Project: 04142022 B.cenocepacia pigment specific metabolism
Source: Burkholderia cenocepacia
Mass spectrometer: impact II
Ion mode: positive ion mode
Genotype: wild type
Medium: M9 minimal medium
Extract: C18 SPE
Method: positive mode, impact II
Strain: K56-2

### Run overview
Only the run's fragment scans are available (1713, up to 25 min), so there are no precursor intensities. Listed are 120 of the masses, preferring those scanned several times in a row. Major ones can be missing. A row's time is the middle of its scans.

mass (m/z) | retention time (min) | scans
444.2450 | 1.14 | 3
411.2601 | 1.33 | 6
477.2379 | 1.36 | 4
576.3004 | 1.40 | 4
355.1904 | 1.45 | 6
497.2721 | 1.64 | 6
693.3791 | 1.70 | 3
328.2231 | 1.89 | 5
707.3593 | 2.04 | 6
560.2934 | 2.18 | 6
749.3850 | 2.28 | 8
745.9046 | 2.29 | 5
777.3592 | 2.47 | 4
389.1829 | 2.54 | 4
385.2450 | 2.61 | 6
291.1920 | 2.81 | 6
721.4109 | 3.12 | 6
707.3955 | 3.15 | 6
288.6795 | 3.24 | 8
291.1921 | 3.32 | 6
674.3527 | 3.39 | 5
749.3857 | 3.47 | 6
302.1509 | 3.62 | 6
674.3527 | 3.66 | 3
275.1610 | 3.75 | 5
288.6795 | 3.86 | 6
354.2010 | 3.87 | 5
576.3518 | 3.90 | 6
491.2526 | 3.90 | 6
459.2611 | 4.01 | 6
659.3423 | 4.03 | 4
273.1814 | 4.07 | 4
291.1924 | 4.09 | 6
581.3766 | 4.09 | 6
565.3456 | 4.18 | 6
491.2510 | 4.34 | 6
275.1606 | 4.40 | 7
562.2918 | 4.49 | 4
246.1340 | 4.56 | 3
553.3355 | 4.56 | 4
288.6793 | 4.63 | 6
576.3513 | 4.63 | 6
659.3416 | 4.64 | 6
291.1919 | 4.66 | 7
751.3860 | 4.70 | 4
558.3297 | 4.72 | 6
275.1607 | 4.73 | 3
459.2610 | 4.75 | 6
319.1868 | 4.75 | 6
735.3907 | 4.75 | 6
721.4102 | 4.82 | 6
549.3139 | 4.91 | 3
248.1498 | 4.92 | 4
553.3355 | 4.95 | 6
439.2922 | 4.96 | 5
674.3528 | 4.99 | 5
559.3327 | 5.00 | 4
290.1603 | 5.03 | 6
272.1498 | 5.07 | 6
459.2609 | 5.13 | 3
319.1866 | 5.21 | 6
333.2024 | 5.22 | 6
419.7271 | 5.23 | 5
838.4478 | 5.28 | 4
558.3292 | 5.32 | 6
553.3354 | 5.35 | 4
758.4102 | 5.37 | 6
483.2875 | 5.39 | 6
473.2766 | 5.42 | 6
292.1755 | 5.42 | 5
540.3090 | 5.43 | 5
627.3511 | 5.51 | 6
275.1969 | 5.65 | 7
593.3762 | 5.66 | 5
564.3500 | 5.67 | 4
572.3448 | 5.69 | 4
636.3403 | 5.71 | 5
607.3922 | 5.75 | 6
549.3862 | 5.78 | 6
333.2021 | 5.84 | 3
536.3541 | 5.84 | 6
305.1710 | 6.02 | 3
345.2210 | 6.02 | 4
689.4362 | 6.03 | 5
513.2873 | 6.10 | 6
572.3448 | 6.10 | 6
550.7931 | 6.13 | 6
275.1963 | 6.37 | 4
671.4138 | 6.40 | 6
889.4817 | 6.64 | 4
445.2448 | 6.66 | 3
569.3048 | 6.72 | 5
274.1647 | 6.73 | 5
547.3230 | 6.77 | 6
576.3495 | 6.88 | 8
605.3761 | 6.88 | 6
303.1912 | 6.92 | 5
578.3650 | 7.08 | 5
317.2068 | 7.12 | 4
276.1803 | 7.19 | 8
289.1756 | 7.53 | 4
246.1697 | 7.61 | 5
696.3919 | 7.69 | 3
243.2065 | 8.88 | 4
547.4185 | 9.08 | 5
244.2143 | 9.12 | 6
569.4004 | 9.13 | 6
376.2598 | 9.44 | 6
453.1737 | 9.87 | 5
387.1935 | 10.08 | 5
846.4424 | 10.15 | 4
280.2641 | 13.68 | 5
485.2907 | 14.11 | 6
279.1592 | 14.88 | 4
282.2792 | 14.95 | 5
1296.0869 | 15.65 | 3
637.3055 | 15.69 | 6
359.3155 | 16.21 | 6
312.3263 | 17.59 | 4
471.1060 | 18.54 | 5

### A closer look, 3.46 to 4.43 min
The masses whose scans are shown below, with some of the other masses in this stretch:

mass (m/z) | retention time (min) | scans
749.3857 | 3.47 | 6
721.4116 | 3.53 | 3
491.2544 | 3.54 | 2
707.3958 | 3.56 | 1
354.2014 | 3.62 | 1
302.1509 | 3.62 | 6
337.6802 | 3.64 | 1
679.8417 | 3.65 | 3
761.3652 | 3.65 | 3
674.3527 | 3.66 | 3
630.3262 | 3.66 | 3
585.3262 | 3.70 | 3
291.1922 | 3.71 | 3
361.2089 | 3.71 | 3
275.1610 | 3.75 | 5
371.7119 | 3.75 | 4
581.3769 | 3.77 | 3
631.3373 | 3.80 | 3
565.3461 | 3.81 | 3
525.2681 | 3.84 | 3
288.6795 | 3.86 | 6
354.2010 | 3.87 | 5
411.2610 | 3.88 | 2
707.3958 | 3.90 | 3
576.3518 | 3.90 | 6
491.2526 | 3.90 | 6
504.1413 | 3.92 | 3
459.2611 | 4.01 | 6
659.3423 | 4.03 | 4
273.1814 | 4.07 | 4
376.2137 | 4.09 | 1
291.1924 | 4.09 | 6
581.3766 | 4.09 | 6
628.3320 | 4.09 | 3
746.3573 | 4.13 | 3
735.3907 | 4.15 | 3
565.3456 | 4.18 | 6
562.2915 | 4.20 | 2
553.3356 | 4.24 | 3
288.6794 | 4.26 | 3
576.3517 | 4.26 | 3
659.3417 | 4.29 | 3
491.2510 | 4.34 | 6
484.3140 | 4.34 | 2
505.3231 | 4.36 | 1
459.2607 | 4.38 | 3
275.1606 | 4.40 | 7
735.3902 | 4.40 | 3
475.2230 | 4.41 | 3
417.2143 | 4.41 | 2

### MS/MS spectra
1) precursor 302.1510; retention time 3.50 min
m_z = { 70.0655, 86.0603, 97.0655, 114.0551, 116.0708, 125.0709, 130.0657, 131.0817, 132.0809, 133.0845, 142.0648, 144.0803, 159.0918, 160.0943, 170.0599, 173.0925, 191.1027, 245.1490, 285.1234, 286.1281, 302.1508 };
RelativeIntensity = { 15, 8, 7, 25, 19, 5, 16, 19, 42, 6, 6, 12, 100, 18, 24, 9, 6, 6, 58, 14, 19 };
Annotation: trp-pro, NC(Cc1c[nH]c2ccccc12)C(=O)N1CCCC1C(=O)O or a close isomer (C16H19N3O3, [M+H]+). (p = 0.91). Likely class: Carboxylic acids and derivatives.
Assigned peaks: 70.0655 C4H8N+ | 86.0603 C4H8NO+ | 97.0655 C6H9O+ | 114.0551 C5H8NO2+ (loss of C11H12N2O) | 116.0708 C5H10NO2+ (loss of C11H10N2O) | 125.0709 C6H9N2O+ (loss of C10H11NO2) | 130.0657 C9H8N+ (loss of C7H12N2O3) | 131.0817 C5H11N2O2+ (loss of C11H9NO) | 132.0809 C9H10N+ (loss of C7H10N2O3) | 142.0648 C10H8N+ (loss of C6H12N2O3) | 144.0803 C10H10N+ (loss of C6H10N2O3) | 159.0918 C10H11N2+ (loss of C6H9NO3) | 170.0599 C11H8NO+ (loss of C5H12N2O2) | 173.0925 C7H13N2O3+ (loss of C9H7N) | 285.1234 C16H17N2O3+ (loss of NH3) | 302.1508 C16H20N3O3+ precursor

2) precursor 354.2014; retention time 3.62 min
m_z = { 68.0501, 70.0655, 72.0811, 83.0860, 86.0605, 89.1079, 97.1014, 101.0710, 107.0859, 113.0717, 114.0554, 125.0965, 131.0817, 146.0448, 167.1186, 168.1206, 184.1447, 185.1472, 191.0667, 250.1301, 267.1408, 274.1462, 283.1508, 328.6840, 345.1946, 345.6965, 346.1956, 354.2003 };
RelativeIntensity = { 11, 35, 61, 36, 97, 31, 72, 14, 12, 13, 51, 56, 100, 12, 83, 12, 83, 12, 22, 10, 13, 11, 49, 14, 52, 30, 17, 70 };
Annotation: Fragments with one fitting formula: 114.0554 C5H8NO2+, 113.0717 C5H9N2O+, 107.0859 C8H11+, 101.0710 C4H9N2O+, 97.1014 C7H13+, 89.1079 C4H13N2+, 86.0605 C4H8NO+, 83.0860 C6H11+, 72.0811 C4H10N+, 70.0655 C4H8N+, 68.0501 C4H6N+. No formula scored well. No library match.

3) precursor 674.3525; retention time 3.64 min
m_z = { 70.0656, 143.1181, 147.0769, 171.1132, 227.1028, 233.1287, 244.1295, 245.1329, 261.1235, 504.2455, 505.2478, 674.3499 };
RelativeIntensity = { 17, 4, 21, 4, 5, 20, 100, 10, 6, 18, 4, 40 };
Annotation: Tentatively CC(N)C(=O)NC(C(=O)N1CCCC1C(=O)NC(Cc1ccc(O)cc1)C(=O)N1CCCC1C(=O)NC(CCC(N)=O)C(=O)O)C(C)C or a related isomer (C32H47N7O9, [M+H]+). (p = 0.51).
Assigned peaks: 70.0656 C4H8N+ | 143.1181 C7H15N2O+ | 147.0769 C5H11N2O3+ | 171.1132 C8H15N2O2+ | 233.1287 C13H17N2O2+ | 261.1235 C14H17N2O3+ | 674.3499 C32H48N7O9+ precursor

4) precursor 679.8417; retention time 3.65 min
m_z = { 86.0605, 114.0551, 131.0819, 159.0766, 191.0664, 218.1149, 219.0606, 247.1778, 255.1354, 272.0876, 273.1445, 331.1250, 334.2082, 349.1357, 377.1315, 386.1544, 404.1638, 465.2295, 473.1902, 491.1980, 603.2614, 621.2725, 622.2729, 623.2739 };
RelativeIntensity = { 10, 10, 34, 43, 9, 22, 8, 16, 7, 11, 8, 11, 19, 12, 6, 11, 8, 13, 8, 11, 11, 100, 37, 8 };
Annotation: Fragments with one fitting formula: 114.0551 C5H8NO2+, 86.0605 C4H8NO+. No formula scored well. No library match.

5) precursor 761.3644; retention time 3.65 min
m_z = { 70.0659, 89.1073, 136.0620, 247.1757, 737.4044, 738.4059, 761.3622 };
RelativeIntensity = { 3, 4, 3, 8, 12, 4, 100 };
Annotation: Fragments with one fitting formula: 89.1073 C4H13N2+, 70.0659 C4H8N+. No formula scored well. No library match.

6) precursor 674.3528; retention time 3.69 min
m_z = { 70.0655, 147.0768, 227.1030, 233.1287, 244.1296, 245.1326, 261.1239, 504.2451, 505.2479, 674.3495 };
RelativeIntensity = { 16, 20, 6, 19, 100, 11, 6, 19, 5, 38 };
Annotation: Tentatively CC(N)C(=O)NC(C(=O)N1CCCC1C(=O)NC(Cc1ccc(O)cc1)C(=O)N1CCCC1C(=O)NC(CCC(N)=O)C(=O)O)C(C)C or a related isomer (C32H47N7O9, [M+H]+). (p = 0.51).
Assigned peaks: 70.0655 C4H8N+ | 147.0768 C5H11N2O3+ | 233.1287 C13H17N2O2+ | 261.1239 C14H17N2O3+ | 674.3495 C32H48N7O9+ precursor

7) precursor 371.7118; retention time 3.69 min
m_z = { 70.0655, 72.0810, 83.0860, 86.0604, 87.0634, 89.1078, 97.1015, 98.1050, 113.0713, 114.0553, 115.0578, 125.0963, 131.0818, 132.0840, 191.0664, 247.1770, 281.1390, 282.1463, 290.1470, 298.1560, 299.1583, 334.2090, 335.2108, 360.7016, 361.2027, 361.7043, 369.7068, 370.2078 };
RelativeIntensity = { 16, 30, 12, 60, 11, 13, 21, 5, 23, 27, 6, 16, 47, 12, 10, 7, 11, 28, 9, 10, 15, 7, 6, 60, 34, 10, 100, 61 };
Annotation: Fragments with one fitting formula: 114.0553 C5H8NO2+, 113.0713 C5H9N2O+, 97.1015 C7H13+, 89.1078 C4H13N2+, 86.0604 C4H8NO+, 83.0860 C6H11+, 72.0810 C4H10N+, 70.0655 C4H8N+. No formula scored well. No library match.

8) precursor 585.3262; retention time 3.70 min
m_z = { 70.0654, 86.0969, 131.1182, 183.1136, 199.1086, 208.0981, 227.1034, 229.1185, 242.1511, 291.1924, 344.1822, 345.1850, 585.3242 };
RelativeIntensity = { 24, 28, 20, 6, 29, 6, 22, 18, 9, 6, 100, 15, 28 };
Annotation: Likely formula C26H44N6O9 ([M+H]+, ion C26H45N6O9+). (p = 0.94). Likely class: Carboxylic acids and derivatives.
Ranked candidates for C26H44N6O9 [M+H]+: CC(C)CC(N)C(=O)NC(CCC(N)=O)C(=O)N1CCCC1C(=O)NC(CCC(=O)O)C(=O)NC(C(=O)O)C(C)C (in silico) 0.11 | CCC(C)C(N)C(=O)NC(CCC(N)=O)C(=O)N1CCCC1C(=O)NC(CCC(=O)O)C(=O)NC(C(=O)O)C(C)C (in silico) 0.07 | not listed 0.82
Assigned peaks: 70.0654 C4H8N+ | 86.0969 C5H12N+ | 131.1182 C6H15N2O+ | 183.1136 C9H15N2O2+ | 199.1086 C9H15N2O3+ | 208.0981 C11H14NO3+ | 242.1511 C11H20N3O3+ | 344.1822 C15H26N3O6+ | 585.3242 C26H45N6O9+ precursor

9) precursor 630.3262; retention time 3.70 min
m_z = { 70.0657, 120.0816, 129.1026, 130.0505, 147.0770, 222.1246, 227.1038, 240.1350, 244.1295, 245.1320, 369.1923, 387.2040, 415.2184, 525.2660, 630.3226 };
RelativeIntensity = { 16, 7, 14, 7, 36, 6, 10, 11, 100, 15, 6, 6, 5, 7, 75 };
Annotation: Likely formula C30H43N7O8 ([M+H]+, ion C30H44N7O8+). (p = 0.98). Likely class: Polypeptides.
Ranked candidates for C30H43N7O8 [M+H]+: NCCCCC(NC(=O)C1CCC(=O)N1)C(=O)NC(Cc1ccccc1)C(=O)N1CCCC1C(=O)NC(CCC(N)=O)C(=O)O (in silico) 0.23 | not listed 0.77
Assigned peaks: 70.0657 C4H8N+ | 120.0816 C8H10N+ | 129.1026 C6H13N2O+ | 130.0505 C5H8NO3+ | 147.0770 C5H11N2O3+ | 222.1246 C11H16N3O2+ | 240.1350 C11H18N3O3+ | 415.2184 C18H31N4O7+ | 525.2660 C23H37N6O8+ (loss of C7H7N) | 630.3226 C30H44N7O8+ precursor

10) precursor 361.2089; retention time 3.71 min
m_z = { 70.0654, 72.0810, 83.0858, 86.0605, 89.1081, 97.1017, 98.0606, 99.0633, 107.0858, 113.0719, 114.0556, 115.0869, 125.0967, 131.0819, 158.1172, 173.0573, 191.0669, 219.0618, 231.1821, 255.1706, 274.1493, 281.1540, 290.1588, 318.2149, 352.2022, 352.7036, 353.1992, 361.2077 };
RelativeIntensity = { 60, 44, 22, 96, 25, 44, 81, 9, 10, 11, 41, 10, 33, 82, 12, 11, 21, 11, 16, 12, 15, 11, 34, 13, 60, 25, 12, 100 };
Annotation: Best ion formula, uncertain: C15H29N4O6+. The call may need more than this one scan. (p = 0.59).
Assigned peaks: 70.0654 C4H8N+ | 72.0810 C4H10N+ | 83.0858 C6H11+ | 86.0605 C4H8NO+ | 89.1081 C4H13N2+ | 97.1017 C7H13+ | 98.0606 C5H8NO+ | 107.0858 C8H11+ | 113.0719 C5H9N2O+ | 114.0556 C5H8NO2+ | 115.0869 C5H11N2O+ | 125.0967 C8H13O+ | 131.0819 C5H11N2O2+ | 158.1172 C8H16NO2+ | 173.0573 C6H9N2O4+ (loss of C9H20N2O2) | 191.0669 C6H11N2O5+ (loss of C9H18N2O) | 219.0618 C7H11N2O6+ (loss of C8H18N2) | 231.1821 C10H23N4O2+ (loss of C5H6O4) | 255.1706 C13H23N2O3+ (loss of C2H6N2O3) | 361.2077 C15H29N4O6+ precursor

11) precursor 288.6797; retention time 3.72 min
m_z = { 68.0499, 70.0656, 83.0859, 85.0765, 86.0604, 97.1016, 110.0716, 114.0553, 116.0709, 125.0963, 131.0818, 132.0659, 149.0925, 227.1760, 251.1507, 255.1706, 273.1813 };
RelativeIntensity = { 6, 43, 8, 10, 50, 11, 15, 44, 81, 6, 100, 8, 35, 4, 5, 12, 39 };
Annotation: Fragments with one fitting formula: 86.0604 C4H8NO+, 85.0765 C4H9N2+, 83.0859 C6H11+, 70.0656 C4H8N+, 68.0499 C4H6N+. No formula scored well. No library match.

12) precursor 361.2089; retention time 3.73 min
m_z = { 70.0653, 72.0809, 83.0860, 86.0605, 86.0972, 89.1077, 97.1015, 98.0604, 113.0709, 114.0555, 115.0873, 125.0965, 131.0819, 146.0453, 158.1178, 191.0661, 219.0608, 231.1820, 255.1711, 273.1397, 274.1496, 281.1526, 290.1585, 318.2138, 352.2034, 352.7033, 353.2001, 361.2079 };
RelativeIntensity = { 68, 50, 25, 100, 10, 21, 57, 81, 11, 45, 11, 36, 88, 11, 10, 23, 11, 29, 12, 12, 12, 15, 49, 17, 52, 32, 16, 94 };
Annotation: Best ion formula, uncertain: C15H29N4O6+. The call may need more than this one scan. (p = 0.60).
Assigned peaks: 70.0653 C4H8N+ | 72.0809 C4H10N+ | 83.0860 C6H11+ | 86.0605 C4H8NO+ | 86.0972 C5H12N+ | 89.1077 C4H13N2+ | 97.1015 C7H13+ | 98.0604 C5H8NO+ | 113.0709 C5H9N2O+ | 114.0555 C5H8NO2+ | 115.0873 C5H11N2O+ | 125.0965 C8H13O+ | 131.0819 C5H11N2O2+ | 146.0453 C5H8NO4+ | 158.1178 C8H16NO2+ | 191.0661 C6H11N2O5+ (loss of C9H18N2O) | 219.0608 C7H11N2O6+ (loss of C8H18N2) | 231.1820 C10H23N4O2+ (loss of C5H6O4) | 255.1711 C13H23N2O3+ (loss of C2H6N2O3) | 361.2079 C15H29N4O6+ precursor

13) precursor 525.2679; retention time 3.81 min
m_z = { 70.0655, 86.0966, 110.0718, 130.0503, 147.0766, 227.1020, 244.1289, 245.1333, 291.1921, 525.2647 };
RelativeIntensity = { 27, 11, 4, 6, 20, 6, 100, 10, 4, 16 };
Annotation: Likely formula C23H36N6O8 ([M+H]+, ion C23H37N6O8+). (p = 0.92). Likely class: Polypeptides.
Ranked candidates for C23H36N6O8 [M+H]+: CC(C)CC(NC(=O)CNC(=O)C1CCC(=O)N1)C(=O)N1CCCC1C(=O)NC(CCC(N)=O)C(=O)O (in silico) 0.09 | CCC(C)C(NC(=O)CNC(=O)C1CCC(=O)N1)C(=O)N1CCCC1C(=O)NC(CCC(N)=O)C(=O)O (in silico) 0.04 | not listed 0.87
Assigned peaks: 70.0655 C4H8N+ | 86.0966 C5H12N+ | 110.0718 C5H8N3+ | 130.0503 C5H8NO3+ | 147.0766 C5H11N2O3+ | 227.1020 C10H15N2O4+ | 244.1289 C10H18N3O4+ | 525.2647 C23H37N6O8+ precursor

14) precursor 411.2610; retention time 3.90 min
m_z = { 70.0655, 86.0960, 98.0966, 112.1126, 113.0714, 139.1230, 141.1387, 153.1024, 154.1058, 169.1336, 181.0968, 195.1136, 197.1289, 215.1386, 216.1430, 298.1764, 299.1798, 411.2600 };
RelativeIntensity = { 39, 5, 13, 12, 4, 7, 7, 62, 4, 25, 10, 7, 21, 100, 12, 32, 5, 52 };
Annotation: Likely formula C20H34N4O5 ([M+H]+, ion C20H35N4O5+). (p = 0.97). Likely class: Polypeptides.
Assigned peaks: 70.0655 C4H8N+ | 86.0960 C5H12N+ | 98.0966 C6H12N+ | 112.1126 C7H14N+ | 113.0714 C5H9N2O+ | 139.1230 C8H15N2+ | 141.1387 C8H17N2+ | 153.1024 C8H13N2O+ | 169.1336 C9H17N2O+ | 181.0968 C9H13N2O2+ | 195.1136 C10H15N2O2+ | 197.1289 C10H17N2O2+ | 215.1386 C10H19N2O3+ (loss of C10H16N2O2) | 298.1764 C14H24N3O4+ (loss of C6H11NO) | 411.2600 C20H35N4O5+ precursor

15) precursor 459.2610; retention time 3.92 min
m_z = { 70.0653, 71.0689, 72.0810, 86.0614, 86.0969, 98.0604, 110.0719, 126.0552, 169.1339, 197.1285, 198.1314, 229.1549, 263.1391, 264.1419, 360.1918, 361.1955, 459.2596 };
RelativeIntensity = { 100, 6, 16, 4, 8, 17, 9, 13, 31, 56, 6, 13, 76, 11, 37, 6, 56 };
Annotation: Likely formula C24H34N4O5 ([M+H]+, ion C24H35N4O5+). (p = 0.99). Likely class: Polypeptides.
Ranked candidates for C24H34N4O5 [M+H]+: CC(C)C(N)C(=O)N1CCCC1C(=O)N1CCCC1C(=O)NC(Cc1ccccc1)C(=O)O (in silico) 0.22 | not listed 0.78
Assigned peaks: 70.0653 C4H8N+ | 72.0810 C4H10N+ | 86.0614 C4H8NO+ | 86.0969 C5H12N+ | 98.0604 C5H8NO+ | 110.0719 C5H8N3+ | 126.0552 C6H8NO2+ | 169.1339 C9H17N2O+ | 197.1285 C10H17N2O2+ | 229.1549 C11H21N2O3+ | 263.1391 C14H19N2O3+ (loss of C10H16N2O2) | 360.1918 C19H26N3O4+ (loss of C5H9NO) | 459.2596 C24H35N4O5+ precursor

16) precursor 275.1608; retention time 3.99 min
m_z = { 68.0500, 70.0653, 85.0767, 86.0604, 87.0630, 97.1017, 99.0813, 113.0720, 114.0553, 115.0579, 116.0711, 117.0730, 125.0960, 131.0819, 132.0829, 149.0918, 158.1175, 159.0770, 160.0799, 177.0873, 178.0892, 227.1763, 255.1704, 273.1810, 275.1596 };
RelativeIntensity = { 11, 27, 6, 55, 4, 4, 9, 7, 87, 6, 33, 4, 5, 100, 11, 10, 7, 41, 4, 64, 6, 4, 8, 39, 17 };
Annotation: Likely formula C12H22N2O5 ([M+H]+, ion C12H23N2O5+). (p = 0.95). Likely class: Carboxylic acids and derivatives.
Assigned peaks: 68.0500 C4H6N+ | 70.0653 C4H8N+ | 85.0767 C4H9N2+ (loss of C8H14O5) | 86.0604 C4H8NO+ (loss of C8H15NO4) | 97.1017 C7H13+ (loss of C5H10N2O5) | 99.0813 C6H11O+ (loss of C6H12N2O4) | 113.0720 C5H9N2O+ (loss of C7H14O4) | 114.0553 C5H8NO2+ (loss of C7H15NO3) | 116.0711 C5H10NO2+ (loss of C7H13NO3) | 125.0960 C8H13O+ (loss of C4H10N2O4) | 131.0819 C5H11N2O2+ (loss of C7H12O3) | 149.0918 C5H13N2O3+ (loss of C7H10O2) | 158.1175 C8H16NO2+ (loss of C4H7NO3) | 159.0770 C6H11N2O3+ (loss of C6H12O2) | 177.0873 C6H13N2O4+ (loss of C6H10O) | 275.1596 C12H23N2O5+ precursor

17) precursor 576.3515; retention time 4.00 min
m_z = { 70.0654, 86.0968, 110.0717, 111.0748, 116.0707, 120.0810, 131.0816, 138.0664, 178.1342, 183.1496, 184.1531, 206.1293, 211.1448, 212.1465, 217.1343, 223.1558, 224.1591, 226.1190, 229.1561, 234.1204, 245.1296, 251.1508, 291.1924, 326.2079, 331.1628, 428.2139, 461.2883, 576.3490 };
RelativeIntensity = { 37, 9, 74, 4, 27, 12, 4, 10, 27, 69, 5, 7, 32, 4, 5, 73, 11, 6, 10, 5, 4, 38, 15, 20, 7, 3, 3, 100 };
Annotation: Likely formula C28H45N7O6 ([M+H]+, ion C28H46N7O6+). (p = 0.98). Likely class: Polypeptides.
Assigned peaks: 70.0654 C4H8N+ | 86.0968 C5H12N+ | 110.0717 C5H8N3+ | 116.0707 C5H10NO2+ | 120.0810 C8H10N+ | 131.0816 C5H11N2O2+ | 138.0664 C6H8N3O+ | 178.1342 C10H16N3+ | 183.1496 C10H19N2O+ | 206.1293 C11H16N3O+ | 211.1448 C11H19N2O2+ | 217.1343 C13H17N2O+ | 226.1190 C10H16N3O3+ | 229.1561 C11H21N2O3+ | 234.1204 C7H16N5O4+ | 245.1296 C14H17N2O2+ | 331.1628 C13H23N4O6+ | 576.3490 C28H46N7O6+ precursor

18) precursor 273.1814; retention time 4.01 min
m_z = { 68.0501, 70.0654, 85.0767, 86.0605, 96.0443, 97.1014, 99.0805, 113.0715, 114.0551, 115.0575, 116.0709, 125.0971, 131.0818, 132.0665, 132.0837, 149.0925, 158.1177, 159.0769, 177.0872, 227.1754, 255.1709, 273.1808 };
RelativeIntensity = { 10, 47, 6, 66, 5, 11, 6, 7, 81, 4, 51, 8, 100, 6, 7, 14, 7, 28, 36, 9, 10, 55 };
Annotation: The ion is C13H25N2O4+. (p = 0.96). Likely class: Carboxylic acids and derivatives.
Assigned peaks: 68.0501 C4H6N+ | 70.0654 C4H8N+ | 85.0767 C4H9N2+ (loss of C9H16O4) | 86.0605 C4H8NO+ (loss of C9H17NO3) | 96.0443 C5H6NO+ (loss of C8H19NO3) | 97.1014 C7H13+ (loss of C6H12N2O4) | 99.0805 C6H11O+ (loss of C7H14N2O3) | 113.0715 C5H9N2O+ (loss of C8H16O3) | 114.0551 C5H8NO2+ (loss of C8H17NO2) | 116.0709 C5H10NO2+ (loss of C8H15NO2) | 125.0971 C8H13O+ (loss of C5H12N2O3) | 131.0818 C5H11N2O2+ (loss of C8H14O2) | 132.0665 C5H10NO3+ (loss of C8H15NO) | 149.0925 C5H13N2O3+ (loss of C8H12O) | 158.1177 C8H16NO2+ (loss of C5H9NO2) | 159.0769 C6H11N2O3+ (loss of C7H14O) | 177.0872 C6H13N2O4+ (loss of C7H12) | 227.1754 C12H23N2O2+ (loss of CH2O2) | 255.1709 C13H23N2O3+ (loss of H2O) | 273.1808 C13H25N2O4+ precursor

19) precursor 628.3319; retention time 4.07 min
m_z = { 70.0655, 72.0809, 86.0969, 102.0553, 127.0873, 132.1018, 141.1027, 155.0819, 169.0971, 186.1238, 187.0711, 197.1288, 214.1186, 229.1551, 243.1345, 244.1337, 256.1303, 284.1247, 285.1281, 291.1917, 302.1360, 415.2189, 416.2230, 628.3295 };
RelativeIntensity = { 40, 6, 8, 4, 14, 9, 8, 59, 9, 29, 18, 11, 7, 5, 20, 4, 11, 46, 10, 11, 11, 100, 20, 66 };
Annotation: Likely formula C27H45N7O10 ([M+H]+, ion C27H46N7O10+). (p = 0.92). Likely class: Carboxylic acids and derivatives.
Assigned peaks: 70.0655 C4H8N+ | 72.0809 C4H10N+ | 86.0969 C5H12N+ | 102.0553 C4H8NO2+ | 127.0873 C6H11N2O+ | 132.1018 C6H14NO2+ | 141.1027 C7H13N2O+ | 155.0819 C7H11N2O2+ | 169.0971 C8H13N2O2+ | 186.1238 C8H16N3O2+ | 187.0711 C7H11N2O4+ | 197.1288 C10H17N2O2+ | 214.1186 C9H16N3O3+ | 229.1551 C11H21N2O3+ | 244.1337 C15H18NO2+ | 415.2189 C18H31N4O7+ | 628.3295 C27H46N7O10+ precursor

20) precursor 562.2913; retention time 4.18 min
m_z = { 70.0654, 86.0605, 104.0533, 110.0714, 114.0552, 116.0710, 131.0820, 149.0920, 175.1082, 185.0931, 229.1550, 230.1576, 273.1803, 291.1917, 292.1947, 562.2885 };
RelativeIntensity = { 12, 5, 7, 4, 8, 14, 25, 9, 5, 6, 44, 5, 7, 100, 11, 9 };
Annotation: Likely formula C24H43N5O8S ([M+H]+, ion C24H44N5O8S+). (p = 0.99).
Assigned peaks: 70.0654 C4H8N+ | 86.0605 C4H8NO+ | 104.0533 C4H10NS+ | 110.0714 C5H8N3+ | 114.0552 C5H8NO2+ | 116.0710 C5H10NO2+ | 131.0820 C5H11N2O2+ | 149.0920 C5H13N2O3+ | 175.1082 C7H15N2O3+ | 185.0931 C8H13N2O3+ | 229.1550 C11H21N2O3+ | 273.1803 C13H25N2O4+ | 562.2885 C24H44N5O8S+ precursor

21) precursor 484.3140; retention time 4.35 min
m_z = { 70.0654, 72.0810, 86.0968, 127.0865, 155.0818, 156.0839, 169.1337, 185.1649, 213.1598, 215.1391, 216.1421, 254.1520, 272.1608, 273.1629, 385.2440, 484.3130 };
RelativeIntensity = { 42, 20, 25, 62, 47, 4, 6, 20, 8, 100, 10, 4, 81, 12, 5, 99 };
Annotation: Likely formula C23H41N5O6 ([M+H]+, ion C23H42N5O6+). (p = 1.00). Likely class: Polypeptides.
Ranked candidates for C23H41N5O6 [M+H]+: CC(C)CC(NC(=O)C(N)C(C)C)C(=O)NCC(=O)N1CCCC1C(=O)NC(C(=O)O)C(C)C 0.47 | CCC(C)C(NC(=O)C(N)C(C)C)C(=O)NCC(=O)N1CCCC1C(=O)NC(C(=O)O)C(C)C (in silico) 0.04 | CCC(C)C(N)C(=O)NC(C(=O)NCC(=O)N1CCCC1C(=O)NC(C(=O)O)C(C)C)C(C)C (in silico) 0.04 | not listed 0.45
Assigned peaks: 70.0654 C4H8N+ | 72.0810 C4H10N+ | 86.0968 C5H12N+ | 127.0865 C6H11N2O+ | 155.0818 C7H11N2O2+ | 169.1337 C9H17N2O+ | 185.1649 C10H21N2O+ | 213.1598 C11H21N2O2+ | 215.1391 C10H19N2O3+ | 272.1608 C12H22N3O4+ | 385.2440 C18H33N4O5+ (loss of C5H9NO) | 484.3130 C23H42N5O6+ precursor

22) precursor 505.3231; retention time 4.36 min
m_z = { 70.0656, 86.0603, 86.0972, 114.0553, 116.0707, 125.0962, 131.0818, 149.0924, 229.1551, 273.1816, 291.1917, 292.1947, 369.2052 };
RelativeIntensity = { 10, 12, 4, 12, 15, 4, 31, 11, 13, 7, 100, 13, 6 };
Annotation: Likely formula C23H44N4O8 ([M+H]+, ion C23H45N4O8+). (p = 0.72). Likely class: Carboxylic acids and derivatives.
Assigned peaks: 70.0656 C4H8N+ | 86.0603 C4H8NO+ | 86.0972 C5H12N+ | 114.0553 C5H8NO2+ | 116.0707 C5H10NO2+ | 125.0962 C8H13O+ | 131.0818 C5H11N2O2+ | 149.0924 C5H13N2O3+ | 229.1551 C11H21N2O3+ | 273.1816 C13H25N2O4+ | 291.1917 C13H27N2O5+

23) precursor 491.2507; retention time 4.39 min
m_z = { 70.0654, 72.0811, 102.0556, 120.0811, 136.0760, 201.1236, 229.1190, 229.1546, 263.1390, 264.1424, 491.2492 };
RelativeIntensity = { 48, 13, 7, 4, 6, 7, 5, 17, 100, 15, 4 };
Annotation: The ion is C24H35N4O7+. (p = 1.00). Likely class: Carboxylic acids and derivatives.
Assigned peaks: 70.0654 C4H8N+ | 72.0811 C4H10N+ | 102.0556 C4H8NO2+ | 120.0811 C8H10N+ | 136.0760 C8H10NO+ | 201.1236 C9H17N2O3+ | 229.1190 C10H17N2O4+ | 229.1546 C11H21N2O3+ | 263.1390 C14H19N2O3+ | 491.2492 C24H35N4O7+ precursor

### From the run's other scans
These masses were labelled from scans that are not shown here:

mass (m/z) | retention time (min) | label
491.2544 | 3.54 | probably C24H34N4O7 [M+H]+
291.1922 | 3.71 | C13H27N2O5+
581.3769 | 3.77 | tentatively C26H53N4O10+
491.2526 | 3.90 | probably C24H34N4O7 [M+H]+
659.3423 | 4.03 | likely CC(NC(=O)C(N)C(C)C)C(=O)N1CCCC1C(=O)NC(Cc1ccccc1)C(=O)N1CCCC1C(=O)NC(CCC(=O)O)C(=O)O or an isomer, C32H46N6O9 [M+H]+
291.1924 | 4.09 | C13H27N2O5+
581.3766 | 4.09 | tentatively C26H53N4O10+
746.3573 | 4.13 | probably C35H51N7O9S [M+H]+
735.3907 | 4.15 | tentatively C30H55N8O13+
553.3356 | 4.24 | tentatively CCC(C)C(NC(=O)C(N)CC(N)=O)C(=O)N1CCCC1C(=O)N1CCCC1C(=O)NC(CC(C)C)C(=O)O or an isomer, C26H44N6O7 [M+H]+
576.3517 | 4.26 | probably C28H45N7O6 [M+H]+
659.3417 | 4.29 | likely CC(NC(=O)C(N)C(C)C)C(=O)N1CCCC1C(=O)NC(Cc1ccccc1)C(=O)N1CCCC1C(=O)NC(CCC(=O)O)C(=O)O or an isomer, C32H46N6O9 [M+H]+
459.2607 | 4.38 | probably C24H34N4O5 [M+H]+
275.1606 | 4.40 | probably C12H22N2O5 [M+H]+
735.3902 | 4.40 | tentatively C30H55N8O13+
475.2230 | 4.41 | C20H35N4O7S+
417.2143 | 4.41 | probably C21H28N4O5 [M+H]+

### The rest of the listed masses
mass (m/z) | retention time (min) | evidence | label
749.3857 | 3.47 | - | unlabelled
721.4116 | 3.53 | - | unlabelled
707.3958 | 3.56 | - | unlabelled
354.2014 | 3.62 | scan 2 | unlabelled
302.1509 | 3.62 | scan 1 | trp-pro or an isomer, C16H19N3O3 [M+H]+
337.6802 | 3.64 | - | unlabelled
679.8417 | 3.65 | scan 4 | unlabelled
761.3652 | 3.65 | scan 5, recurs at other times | unlabelled (perhaps background, or a peak's tail)
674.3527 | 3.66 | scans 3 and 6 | tentatively CC(N)C(=O)NC(C(=O)N1CCCC1C(=O)NC(Cc1ccc(O)cc1)C(=O)N1CCCC1C(=O)NC(CCC(N)=O)C(=O)O)C(C)C or an isomer, C32H47N7O9 [M+H]+
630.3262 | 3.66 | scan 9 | probably C30H43N7O8 [M+H]+
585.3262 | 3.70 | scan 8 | probably C26H44N6O9 [M+H]+
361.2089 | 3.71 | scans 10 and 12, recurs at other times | tentatively C15H29N4O6+ (perhaps background, or a peak's tail)
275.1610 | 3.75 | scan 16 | probably C12H22N2O5 [M+H]+
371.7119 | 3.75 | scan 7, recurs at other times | unlabelled (perhaps background, or a peak's tail)
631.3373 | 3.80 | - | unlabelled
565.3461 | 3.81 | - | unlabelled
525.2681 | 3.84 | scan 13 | probably C23H36N6O8 [M+H]+
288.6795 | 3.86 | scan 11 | unlabelled
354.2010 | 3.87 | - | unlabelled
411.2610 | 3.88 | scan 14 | probably C20H34N4O5 [M+H]+
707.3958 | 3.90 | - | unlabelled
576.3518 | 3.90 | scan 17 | probably C28H45N7O6 [M+H]+
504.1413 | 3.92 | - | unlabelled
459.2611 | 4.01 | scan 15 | probably C24H34N4O5 [M+H]+
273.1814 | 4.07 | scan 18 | C13H25N2O4+
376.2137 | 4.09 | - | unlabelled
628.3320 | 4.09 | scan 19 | probably C27H45N7O10 [M+H]+
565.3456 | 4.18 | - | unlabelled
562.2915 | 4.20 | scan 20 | probably C24H43N5O8S [M+H]+
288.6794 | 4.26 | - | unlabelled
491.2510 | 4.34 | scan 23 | C24H35N4O7+
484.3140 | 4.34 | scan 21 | probably C23H41N5O6 [M+H]+
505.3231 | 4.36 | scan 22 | probably C23H44N4O8 [M+H]+